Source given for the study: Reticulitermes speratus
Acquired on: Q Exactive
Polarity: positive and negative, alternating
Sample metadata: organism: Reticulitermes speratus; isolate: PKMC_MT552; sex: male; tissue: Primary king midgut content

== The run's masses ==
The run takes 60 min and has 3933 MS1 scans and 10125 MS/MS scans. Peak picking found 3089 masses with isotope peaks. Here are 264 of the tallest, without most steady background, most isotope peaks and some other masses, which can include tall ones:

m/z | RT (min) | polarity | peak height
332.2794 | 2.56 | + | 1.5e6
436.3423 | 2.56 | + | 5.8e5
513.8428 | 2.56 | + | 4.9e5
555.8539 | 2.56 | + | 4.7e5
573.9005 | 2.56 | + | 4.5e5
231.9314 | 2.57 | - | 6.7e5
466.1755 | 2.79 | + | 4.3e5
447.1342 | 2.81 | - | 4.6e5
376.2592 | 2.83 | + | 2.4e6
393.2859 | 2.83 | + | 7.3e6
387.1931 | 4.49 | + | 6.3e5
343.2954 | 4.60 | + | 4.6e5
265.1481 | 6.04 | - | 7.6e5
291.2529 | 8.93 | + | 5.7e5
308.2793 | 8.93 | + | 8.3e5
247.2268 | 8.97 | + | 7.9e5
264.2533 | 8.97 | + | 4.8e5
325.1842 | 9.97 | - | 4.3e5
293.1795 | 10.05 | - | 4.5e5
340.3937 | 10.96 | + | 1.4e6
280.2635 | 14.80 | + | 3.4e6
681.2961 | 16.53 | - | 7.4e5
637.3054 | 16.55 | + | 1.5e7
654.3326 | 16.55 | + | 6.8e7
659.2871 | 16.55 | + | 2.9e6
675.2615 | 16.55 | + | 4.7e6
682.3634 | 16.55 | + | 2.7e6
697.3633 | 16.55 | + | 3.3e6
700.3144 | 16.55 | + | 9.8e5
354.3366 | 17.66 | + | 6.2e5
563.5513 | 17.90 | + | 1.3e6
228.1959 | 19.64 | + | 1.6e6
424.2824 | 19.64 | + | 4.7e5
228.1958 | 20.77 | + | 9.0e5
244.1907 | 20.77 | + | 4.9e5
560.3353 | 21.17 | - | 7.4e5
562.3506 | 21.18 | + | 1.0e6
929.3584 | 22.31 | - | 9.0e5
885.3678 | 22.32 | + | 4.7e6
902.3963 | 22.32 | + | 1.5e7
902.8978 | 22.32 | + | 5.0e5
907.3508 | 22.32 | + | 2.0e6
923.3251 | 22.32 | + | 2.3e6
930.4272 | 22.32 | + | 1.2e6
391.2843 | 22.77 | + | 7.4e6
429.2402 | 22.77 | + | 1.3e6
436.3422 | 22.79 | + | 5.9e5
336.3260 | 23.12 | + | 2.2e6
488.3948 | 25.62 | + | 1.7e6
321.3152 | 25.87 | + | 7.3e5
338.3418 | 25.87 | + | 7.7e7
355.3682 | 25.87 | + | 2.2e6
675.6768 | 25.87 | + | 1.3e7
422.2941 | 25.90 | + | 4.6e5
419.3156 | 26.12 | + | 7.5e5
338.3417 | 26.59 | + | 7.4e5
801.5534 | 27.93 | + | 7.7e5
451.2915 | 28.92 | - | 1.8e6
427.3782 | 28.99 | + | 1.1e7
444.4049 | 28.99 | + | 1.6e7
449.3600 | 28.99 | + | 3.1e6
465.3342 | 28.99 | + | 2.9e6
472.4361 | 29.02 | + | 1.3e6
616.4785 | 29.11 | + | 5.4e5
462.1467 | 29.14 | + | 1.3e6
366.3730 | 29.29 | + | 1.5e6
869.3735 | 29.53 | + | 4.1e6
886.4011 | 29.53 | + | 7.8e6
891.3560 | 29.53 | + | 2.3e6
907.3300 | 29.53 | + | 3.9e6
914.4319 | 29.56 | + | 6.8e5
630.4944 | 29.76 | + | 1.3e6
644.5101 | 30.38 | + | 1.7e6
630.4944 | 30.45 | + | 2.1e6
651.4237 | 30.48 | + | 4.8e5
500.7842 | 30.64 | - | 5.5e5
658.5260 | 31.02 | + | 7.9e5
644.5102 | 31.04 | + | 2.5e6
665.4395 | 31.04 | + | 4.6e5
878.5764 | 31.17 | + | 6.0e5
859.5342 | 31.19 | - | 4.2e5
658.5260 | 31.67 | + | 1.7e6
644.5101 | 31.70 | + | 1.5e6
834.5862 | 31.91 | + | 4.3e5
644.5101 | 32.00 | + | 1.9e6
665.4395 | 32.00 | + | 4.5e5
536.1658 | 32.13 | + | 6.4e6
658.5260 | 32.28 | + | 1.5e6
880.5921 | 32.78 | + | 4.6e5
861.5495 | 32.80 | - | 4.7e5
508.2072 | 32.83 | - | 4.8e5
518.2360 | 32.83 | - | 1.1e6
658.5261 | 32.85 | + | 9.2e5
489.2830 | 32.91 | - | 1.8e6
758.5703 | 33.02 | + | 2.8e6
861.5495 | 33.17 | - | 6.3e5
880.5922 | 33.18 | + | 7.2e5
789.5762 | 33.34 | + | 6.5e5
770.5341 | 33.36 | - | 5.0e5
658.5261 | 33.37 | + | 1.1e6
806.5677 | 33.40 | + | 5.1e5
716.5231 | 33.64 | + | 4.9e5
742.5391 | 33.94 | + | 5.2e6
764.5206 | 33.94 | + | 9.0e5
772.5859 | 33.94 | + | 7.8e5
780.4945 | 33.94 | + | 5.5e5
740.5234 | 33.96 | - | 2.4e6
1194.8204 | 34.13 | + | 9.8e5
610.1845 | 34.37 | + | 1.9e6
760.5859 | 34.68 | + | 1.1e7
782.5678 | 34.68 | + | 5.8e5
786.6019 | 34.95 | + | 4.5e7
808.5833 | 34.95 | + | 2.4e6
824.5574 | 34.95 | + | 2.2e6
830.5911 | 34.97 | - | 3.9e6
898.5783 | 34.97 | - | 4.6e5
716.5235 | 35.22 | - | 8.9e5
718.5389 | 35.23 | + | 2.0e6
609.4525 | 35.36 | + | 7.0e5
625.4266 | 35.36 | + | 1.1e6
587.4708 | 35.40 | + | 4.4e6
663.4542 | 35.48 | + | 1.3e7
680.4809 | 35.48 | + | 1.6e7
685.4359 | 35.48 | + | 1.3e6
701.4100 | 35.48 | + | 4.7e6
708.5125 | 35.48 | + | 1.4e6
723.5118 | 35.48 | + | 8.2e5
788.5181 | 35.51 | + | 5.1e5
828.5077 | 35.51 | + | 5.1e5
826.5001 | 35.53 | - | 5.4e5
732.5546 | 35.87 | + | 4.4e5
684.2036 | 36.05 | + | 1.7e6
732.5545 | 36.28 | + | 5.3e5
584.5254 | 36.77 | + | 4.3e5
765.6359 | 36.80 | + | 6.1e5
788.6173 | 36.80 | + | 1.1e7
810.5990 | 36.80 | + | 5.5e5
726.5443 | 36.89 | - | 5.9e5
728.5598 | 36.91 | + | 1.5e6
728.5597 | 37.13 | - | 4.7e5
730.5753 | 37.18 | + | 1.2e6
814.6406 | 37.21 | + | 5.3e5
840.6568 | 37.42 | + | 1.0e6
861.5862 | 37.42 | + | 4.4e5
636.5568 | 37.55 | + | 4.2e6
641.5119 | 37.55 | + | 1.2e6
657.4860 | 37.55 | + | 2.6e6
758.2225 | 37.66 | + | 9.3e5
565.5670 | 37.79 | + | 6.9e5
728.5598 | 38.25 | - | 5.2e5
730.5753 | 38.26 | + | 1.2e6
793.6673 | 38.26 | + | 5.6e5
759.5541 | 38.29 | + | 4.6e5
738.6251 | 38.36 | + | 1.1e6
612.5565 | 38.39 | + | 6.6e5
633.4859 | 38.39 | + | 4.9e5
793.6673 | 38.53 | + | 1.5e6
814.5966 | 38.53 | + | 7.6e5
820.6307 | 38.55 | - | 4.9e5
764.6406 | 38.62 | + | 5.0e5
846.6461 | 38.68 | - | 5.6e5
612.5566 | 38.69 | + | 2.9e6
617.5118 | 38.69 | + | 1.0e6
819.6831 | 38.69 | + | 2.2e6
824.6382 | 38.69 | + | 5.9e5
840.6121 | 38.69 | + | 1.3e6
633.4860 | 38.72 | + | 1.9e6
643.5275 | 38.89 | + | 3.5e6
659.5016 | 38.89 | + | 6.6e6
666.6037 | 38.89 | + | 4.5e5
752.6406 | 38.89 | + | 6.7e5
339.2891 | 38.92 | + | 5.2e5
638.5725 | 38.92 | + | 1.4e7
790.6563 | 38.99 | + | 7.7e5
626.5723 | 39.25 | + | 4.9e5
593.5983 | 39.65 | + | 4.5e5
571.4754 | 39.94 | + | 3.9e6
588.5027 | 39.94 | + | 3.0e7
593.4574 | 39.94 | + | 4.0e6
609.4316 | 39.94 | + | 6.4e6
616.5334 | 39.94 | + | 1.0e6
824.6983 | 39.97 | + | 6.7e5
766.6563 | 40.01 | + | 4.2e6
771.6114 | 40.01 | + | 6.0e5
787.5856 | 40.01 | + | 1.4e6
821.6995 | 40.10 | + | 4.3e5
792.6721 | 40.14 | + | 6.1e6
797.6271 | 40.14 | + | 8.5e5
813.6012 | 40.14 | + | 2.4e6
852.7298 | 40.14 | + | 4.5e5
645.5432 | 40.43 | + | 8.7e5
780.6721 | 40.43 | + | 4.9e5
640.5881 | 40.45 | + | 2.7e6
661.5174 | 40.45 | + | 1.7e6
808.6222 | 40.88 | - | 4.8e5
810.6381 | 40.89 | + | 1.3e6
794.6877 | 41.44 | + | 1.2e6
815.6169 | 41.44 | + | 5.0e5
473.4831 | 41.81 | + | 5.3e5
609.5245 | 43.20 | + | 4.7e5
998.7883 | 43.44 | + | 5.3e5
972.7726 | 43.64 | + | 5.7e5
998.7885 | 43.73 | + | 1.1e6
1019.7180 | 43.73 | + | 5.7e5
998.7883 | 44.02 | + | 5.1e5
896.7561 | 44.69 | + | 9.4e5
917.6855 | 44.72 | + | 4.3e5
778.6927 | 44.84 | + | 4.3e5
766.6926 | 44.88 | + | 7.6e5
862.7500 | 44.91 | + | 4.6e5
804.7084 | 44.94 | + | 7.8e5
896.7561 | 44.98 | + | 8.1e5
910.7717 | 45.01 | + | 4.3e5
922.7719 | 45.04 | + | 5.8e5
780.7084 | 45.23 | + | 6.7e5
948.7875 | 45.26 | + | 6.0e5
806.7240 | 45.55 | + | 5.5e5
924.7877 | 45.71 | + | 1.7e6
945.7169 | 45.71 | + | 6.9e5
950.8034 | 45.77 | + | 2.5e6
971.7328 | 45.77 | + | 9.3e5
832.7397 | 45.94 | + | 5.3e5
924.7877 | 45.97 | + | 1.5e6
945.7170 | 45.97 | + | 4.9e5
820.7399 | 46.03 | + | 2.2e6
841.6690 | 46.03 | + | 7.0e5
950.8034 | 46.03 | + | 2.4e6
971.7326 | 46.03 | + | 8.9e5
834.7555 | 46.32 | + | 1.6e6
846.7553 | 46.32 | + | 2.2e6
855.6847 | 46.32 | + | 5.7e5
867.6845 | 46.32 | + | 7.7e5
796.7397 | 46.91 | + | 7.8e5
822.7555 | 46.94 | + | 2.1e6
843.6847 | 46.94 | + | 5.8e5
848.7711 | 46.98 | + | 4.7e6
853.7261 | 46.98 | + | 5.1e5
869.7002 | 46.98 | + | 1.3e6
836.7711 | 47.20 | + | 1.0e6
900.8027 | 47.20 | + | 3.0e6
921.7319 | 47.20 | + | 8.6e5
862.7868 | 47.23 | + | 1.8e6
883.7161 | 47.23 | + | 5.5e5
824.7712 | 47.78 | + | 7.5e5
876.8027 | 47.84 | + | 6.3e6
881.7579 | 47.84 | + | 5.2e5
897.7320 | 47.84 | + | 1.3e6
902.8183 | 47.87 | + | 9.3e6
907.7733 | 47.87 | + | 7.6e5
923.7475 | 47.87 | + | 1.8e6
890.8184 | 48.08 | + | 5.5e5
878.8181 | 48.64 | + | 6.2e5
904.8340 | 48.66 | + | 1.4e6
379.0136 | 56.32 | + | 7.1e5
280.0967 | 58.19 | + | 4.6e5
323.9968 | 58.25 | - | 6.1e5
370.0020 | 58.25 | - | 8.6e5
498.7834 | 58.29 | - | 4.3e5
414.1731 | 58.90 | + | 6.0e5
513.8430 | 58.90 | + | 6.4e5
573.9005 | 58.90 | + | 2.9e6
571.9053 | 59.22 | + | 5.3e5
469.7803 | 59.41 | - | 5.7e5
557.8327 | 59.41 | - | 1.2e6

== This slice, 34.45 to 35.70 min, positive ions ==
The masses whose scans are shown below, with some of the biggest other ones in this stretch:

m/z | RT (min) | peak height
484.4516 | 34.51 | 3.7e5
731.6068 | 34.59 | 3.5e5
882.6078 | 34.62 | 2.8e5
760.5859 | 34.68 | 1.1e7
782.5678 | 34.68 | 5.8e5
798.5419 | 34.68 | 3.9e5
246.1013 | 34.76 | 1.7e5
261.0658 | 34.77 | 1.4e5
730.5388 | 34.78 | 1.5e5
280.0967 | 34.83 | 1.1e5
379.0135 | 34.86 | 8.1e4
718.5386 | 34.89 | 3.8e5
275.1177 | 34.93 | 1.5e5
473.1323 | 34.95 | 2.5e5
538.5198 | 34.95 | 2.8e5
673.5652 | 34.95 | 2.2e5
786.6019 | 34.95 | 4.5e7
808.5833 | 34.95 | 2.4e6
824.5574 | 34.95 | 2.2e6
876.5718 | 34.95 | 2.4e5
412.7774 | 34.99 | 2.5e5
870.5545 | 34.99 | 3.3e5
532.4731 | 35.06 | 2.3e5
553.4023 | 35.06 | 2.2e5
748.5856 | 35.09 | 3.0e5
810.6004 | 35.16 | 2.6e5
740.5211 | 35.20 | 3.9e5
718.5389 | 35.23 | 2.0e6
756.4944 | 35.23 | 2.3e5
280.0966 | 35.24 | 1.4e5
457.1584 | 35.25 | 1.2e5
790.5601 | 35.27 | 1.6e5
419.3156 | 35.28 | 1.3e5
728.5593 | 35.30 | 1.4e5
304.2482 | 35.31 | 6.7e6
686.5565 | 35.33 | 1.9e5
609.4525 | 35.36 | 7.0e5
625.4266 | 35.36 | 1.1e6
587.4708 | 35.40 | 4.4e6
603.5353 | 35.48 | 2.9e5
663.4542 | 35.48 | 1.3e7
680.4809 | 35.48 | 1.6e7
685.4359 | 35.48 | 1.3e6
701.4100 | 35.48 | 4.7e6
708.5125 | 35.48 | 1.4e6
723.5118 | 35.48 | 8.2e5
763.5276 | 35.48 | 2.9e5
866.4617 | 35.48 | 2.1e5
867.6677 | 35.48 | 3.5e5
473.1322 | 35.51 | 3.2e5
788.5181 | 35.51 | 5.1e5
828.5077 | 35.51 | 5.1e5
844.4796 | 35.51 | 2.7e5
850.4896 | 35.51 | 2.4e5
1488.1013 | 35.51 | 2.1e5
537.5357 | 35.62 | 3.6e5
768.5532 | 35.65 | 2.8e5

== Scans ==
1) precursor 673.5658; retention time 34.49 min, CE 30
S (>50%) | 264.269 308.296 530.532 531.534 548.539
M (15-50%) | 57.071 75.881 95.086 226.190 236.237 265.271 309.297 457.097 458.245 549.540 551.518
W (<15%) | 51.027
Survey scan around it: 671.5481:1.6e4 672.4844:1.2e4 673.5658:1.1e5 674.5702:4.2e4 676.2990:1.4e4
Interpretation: Ion formula probably C38H78N2O5P+. Confidence 0.51.
Structure candidates for C38H77N2O5P [M+H]+, most likely first: CCCCCCCCCCCCCC=CC(O)C(COP(O)OCCN)NC(=O)CCCCCCCCCCCCCCCCC (0.14); something else (0.86)
Peak assignments: 530.532 = C36H68NO+; 308.296 = C20H38NO+; 264.269 = C18H34N+; 236.237 = C16H30N+; 95.086 = C7H11+; 57.071 = C4H9+

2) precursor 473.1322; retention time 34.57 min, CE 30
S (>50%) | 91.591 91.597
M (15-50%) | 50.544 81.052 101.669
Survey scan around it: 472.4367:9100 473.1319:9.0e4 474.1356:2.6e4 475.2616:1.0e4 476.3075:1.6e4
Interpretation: Ion formula C21H26KN2O8+; adduct and structure open. Another ion of the same compound would help confirm this. Much of the strong signal is not assigned to this ion.

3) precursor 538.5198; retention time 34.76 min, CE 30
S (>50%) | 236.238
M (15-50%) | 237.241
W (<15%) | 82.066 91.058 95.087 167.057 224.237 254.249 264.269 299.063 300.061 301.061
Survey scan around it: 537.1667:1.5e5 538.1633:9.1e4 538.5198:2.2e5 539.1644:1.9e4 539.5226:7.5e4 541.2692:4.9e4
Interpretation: A weak lead: Cer 34:1;O2, C34H67NO3, [M+H]+. Confidence 0.68.
Peak assignments: 264.269 = C18H34N+; 254.249 = C16H32NO+; 236.238 = C16H30N+; 224.237 = C15H30N+

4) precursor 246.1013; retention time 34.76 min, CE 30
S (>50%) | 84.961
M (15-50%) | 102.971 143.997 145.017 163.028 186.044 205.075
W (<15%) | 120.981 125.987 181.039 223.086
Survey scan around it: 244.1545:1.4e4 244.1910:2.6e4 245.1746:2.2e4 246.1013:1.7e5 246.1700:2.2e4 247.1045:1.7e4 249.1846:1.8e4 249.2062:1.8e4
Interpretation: Probably not a sample metabolite as such: calcium adduct ion, CaC9H20NO4+. Confidence 0.85.

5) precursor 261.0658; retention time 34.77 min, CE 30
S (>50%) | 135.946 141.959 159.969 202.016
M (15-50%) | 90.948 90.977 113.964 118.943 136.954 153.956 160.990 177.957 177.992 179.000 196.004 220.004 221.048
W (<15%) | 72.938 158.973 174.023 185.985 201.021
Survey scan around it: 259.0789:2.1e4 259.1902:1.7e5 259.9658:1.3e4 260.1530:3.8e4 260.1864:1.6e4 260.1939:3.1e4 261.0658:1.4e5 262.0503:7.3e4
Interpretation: Probably not a sample metabolite as such: iron adduct ion, FeC9H19NO4+. Confidence 0.83.

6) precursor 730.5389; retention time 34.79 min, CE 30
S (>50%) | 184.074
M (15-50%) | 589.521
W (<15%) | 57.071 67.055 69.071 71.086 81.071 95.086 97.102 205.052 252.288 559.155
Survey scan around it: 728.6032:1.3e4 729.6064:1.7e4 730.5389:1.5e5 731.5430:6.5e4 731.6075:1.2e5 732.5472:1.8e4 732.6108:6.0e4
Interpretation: Ion formula C40H77NO8P+; adduct and structure open. Confidence 0.99. Class: Glycerophospholipids.
Peak assignments: 589.521 = C38H69O4+; 184.074 = C5H15NO4P+; 97.102 = C7H13+; 95.086 = C7H11+; 69.071 = C5H9+; 67.055 = C5H7+; 57.071 = C4H9+

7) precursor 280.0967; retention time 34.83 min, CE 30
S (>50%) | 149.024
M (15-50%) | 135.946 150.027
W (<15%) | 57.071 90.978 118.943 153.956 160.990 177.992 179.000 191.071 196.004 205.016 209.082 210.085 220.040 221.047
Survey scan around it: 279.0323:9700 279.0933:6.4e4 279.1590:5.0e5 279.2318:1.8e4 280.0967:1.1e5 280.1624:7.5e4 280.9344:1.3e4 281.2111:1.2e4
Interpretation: Formula candidates: C17H14NO3+, score 0.29.

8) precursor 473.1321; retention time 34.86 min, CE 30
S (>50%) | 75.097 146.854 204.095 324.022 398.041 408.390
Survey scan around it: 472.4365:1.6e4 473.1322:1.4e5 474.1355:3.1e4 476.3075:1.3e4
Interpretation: Ion formula C21H26KN2O8+; adduct and structure open. Another ion of the same compound would help confirm this.

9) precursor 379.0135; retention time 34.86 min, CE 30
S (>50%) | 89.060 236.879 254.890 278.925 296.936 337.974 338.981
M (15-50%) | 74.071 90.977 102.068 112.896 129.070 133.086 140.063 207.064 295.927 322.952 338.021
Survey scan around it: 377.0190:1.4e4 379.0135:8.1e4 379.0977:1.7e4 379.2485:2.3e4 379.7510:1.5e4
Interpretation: Likely inorganic or metal-containing ion. Confidence 0.80.

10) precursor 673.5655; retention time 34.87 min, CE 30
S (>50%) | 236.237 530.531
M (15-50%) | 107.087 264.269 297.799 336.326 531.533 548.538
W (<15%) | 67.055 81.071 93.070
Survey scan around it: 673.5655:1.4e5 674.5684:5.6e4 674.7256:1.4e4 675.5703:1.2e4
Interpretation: Unknown.

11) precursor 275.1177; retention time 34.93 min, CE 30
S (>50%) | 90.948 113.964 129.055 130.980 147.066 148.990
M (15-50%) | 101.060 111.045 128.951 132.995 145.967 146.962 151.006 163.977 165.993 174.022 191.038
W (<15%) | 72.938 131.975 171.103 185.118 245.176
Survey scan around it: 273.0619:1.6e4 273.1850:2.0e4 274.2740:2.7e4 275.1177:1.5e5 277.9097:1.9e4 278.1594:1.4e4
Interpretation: Probably not a sample metabolite as such: iron adduct ion, FeC11H25NO3+. Confidence 0.91.

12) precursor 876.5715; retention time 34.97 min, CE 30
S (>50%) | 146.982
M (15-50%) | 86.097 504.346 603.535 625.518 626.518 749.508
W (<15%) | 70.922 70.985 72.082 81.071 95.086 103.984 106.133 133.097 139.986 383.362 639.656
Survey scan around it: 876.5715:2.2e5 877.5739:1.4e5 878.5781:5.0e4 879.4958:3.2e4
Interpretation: No annotation.

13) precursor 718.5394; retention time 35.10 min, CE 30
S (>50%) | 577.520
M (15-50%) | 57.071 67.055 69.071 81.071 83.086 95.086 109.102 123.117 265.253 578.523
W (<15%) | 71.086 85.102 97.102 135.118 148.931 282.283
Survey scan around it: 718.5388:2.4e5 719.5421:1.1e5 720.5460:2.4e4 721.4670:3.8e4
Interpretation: PE 34:1, C39H76NO8P, [M+H]+; phosphatidylethanolamine by its class-specific fragments.
Peak assignments: 577.520 = C37H69O4+; 265.253 = C18H33O+; 135.118 = C10H15+; 123.117 = C9H15+; 109.102 = C8H13+; 97.102 = C7H13+; 95.086 = C7H11+; 85.102 = C6H13+; 83.086 = C6H11+; 81.071 = C6H9+; 71.086 = C5H11+; 69.071 = C5H9+; 67.055 = C5H7+; 57.071 = C4H9+

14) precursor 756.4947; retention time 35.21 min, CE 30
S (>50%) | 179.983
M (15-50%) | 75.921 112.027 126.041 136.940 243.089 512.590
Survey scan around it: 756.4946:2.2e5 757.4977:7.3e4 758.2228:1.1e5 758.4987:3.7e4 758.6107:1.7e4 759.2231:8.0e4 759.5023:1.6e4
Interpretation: Comes out with scan 13, and together they fit one molecule, C39H76NO8P, as [M+H]+ there and [M+K]+ here. Lipid PE 34:1 (C39H76NO8P, [M+K]+); chains and positions are not fixed. Another ion of the same compound would help confirm this. Confidence 0.90.
Peak assignments: 243.089 = C14H13NO3+•; 179.983 = C2H8KNO4P+; 126.041 = C2H8NO5+

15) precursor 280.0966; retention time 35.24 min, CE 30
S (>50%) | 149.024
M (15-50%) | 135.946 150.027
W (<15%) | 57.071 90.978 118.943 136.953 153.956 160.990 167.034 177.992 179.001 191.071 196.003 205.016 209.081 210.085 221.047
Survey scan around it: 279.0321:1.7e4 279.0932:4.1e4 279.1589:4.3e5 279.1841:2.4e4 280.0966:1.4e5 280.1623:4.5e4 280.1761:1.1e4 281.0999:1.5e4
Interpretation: Formula candidates: C17H14NO3+, score 0.22.

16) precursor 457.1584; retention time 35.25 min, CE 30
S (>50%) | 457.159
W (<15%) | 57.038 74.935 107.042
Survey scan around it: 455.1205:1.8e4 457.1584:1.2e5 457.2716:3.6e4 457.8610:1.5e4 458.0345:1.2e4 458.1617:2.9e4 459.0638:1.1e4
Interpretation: Ion formula probably C21H26N2NaO8+. Another ion of the same compound would help confirm this.

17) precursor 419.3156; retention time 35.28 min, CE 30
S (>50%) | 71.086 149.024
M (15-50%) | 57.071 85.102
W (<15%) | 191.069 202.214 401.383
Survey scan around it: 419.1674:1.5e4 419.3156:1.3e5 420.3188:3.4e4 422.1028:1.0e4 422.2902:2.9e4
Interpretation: C26H43O4+; most likely C26H42O4 as [M+H]+. No structure assigned. Confidence 0.97. Class: Benzene and substituted derivatives.
Peak assignments: 149.024 = C8H5O3+; 85.102 = C6H13+; 71.086 = C5H11+; 57.071 = C4H9+

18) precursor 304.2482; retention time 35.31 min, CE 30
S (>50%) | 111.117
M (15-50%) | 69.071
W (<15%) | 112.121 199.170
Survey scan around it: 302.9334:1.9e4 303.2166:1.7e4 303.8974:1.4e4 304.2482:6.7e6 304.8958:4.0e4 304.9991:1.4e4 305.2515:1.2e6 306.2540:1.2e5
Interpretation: Likely 2,2,4-Trimethyl-1,3-pentadienol diisobutyrate, CC(C)C(=O)OCC(C)(C)C(OC(=O)C(C)C)C(C)C (C16H30O4, [M+NH4]+). Confidence 0.87. Class: Carboxylic acids and derivatives.
Structure candidates for C16H30O4 [M+NH4]+, most likely first: 2,2,4-Trimethyl-1,3-pentadienol diisobutyrate, CC(C)C(=O)OCC(C)(C)C(OC(=O)C(C)C)C(C)C (0.87); (3-butanoyloxy-2,2,4-trimethylpentyl) butanoate, CCCC(=O)OCC(C)(C)C(OC(=O)CCC)C(C)C (0.04); something else (0.09)
Peak assignments: 199.170 = C12H23O2+; 111.117 = C8H15+; 69.071 = C5H9+

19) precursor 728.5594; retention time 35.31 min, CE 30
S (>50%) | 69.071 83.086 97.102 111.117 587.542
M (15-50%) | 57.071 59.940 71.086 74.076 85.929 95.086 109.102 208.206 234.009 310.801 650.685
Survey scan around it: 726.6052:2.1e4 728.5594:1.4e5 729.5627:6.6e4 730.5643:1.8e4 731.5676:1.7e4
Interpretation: C41H79NO7P+; most likely C41H78NO7P as [M+H]+. No structure assigned. Confidence 0.77. Class: Glycerophospholipids.
Peak assignments: 587.542 = C39H71O3+; 208.206 = C14H26N+; 111.117 = C8H15+; 109.102 = C8H13+; 97.102 = C7H13+; 95.086 = C7H11+; 83.086 = C6H11+; 71.086 = C5H11+; 69.071 = C5H9+; 57.071 = C4H9+

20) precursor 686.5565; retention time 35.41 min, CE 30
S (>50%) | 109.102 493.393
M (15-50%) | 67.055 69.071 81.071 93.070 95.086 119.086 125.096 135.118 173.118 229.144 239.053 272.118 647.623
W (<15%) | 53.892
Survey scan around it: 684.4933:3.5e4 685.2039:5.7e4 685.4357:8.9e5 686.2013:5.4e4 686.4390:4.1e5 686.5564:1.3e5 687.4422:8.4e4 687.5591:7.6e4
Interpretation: Not annotated. The spectrum may be mixed.

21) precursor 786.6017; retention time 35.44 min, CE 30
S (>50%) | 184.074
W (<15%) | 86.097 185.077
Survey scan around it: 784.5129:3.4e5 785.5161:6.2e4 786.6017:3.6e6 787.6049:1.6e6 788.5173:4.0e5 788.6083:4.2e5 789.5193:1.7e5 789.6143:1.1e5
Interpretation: Fragments are those of a phosphatidylcholine. Mass fits PC 36:2, C44H84NO8P, as [M+H]+.
Peak assignments: 184.074 = C5H15NO4P+; 86.097 = C5H12N+

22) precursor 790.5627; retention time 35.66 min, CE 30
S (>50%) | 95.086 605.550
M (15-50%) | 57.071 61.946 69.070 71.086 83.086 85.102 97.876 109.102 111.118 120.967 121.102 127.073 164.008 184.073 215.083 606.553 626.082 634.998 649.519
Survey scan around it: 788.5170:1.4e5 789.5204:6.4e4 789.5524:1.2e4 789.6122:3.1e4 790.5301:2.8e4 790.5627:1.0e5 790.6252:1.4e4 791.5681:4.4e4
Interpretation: Unknown.

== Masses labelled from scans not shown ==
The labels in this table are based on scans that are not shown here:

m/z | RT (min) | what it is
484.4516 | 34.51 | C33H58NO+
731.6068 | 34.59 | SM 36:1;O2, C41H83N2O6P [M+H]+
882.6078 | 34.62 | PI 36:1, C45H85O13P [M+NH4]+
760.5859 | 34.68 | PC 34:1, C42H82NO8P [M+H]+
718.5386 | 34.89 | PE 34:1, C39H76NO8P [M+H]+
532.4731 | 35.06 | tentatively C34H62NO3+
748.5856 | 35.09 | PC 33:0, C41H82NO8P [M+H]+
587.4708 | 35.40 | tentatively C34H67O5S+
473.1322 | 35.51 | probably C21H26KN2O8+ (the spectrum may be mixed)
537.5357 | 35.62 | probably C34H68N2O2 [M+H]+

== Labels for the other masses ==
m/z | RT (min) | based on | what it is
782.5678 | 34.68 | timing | probably [M+Na]+ of the molecule that gives 760.5859 (PC 34:1)
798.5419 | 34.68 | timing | probably [M+K]+ of the molecule that gives 760.5859 (PC 34:1)
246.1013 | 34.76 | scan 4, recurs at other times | probably a calcium adduct ion (perhaps background, or a peak's tail)
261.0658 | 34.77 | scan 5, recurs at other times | probably an iron adduct ion (perhaps background, or a peak's tail)
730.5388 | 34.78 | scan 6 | C40H77NO8P+
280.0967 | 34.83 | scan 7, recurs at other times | unknown (perhaps background, or a peak's tail)
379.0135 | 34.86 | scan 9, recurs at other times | probably an inorganic or metal-containing ion (perhaps background, or a peak's tail)
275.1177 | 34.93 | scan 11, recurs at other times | probably an iron adduct ion (perhaps background, or a peak's tail)
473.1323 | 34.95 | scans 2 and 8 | probably C21H26KN2O8+ (the spectrum may be mixed)
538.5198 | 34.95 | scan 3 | tentatively Cer 34:1;O2, C34H67NO3 [M+H]+
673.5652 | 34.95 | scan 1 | tentatively C38H78N2O5P+
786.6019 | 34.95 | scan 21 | PC 36:2, C44H84NO8P [M+H]+
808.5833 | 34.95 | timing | probably [M+Na]+ of the molecule that gives 786.6019 (PC 36:2)
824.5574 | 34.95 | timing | probably [M+K]+ of the molecule that gives 786.6019 (PC 36:2)
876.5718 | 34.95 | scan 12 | unknown
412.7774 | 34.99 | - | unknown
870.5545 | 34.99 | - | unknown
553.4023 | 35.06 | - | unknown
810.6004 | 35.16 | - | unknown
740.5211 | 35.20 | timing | probably [M+Na]+ of the molecule that gives 718.5389 (PE 34:1)
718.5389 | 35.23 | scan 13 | PE 34:1, C39H76NO8P [M+H]+
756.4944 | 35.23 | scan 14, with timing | probably [M+K]+ of the molecule that gives 718.5389 (PE 34:1)
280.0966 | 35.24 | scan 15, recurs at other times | unknown (perhaps background, or a peak's tail)
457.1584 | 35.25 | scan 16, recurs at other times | tentatively C21H26N2NaO8+ (perhaps background, or a peak's tail)
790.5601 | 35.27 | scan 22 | unknown
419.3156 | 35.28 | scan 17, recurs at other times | probably C26H42O4 [M+H]+ (perhaps background, or a peak's tail)
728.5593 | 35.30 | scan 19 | probably C41H78NO7P [M+H]+
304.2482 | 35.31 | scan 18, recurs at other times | likely 2,2,4-Trimethyl-1,3-pentadienol diisobutyrate, C16H30O4 [M+NH4]+, usually a lab contaminant (perhaps background, or a peak's tail)
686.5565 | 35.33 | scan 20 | unknown
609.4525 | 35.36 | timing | probably [M+Na]+ of the molecule that gives 587.4708 (tentatively C34H66O5S)
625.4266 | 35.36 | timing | probably [M+K]+ of the molecule that gives 587.4708 (tentatively C34H66O5S)
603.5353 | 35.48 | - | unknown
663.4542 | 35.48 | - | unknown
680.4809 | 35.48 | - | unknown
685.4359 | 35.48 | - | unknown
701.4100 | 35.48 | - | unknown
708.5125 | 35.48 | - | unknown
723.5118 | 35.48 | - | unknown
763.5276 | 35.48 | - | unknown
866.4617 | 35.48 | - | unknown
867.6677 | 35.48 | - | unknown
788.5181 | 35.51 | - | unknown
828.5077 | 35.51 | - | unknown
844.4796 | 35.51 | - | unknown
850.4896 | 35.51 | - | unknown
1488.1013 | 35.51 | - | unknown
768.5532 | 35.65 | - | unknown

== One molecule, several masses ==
- At 34.68 min, 3 masses probably come from one molecule, PC 34:1 (C42H82NO8P): 760.5859 [M+H]+, 782.5678 [M+Na]+ and 798.5419 [M+K]+.
- At 34.95 min, 3 masses probably come from one molecule, PC 36:2 (C44H84NO8P): 786.6019 [M+H]+, 808.5833 [M+Na]+ and 824.5574 [M+K]+.
- At 35.23 min, 3 masses probably come from one molecule, PE 34:1 (C39H76NO8P): 718.5389 [M+H]+, 740.5211 [M+Na]+ and 756.4944 [M+K]+.
- At 35.40 min, 3 masses probably come from one molecule, C34H66O5S: 587.4708 [M+H]+, 609.4525 [M+Na]+ and 625.4266 [M+K]+.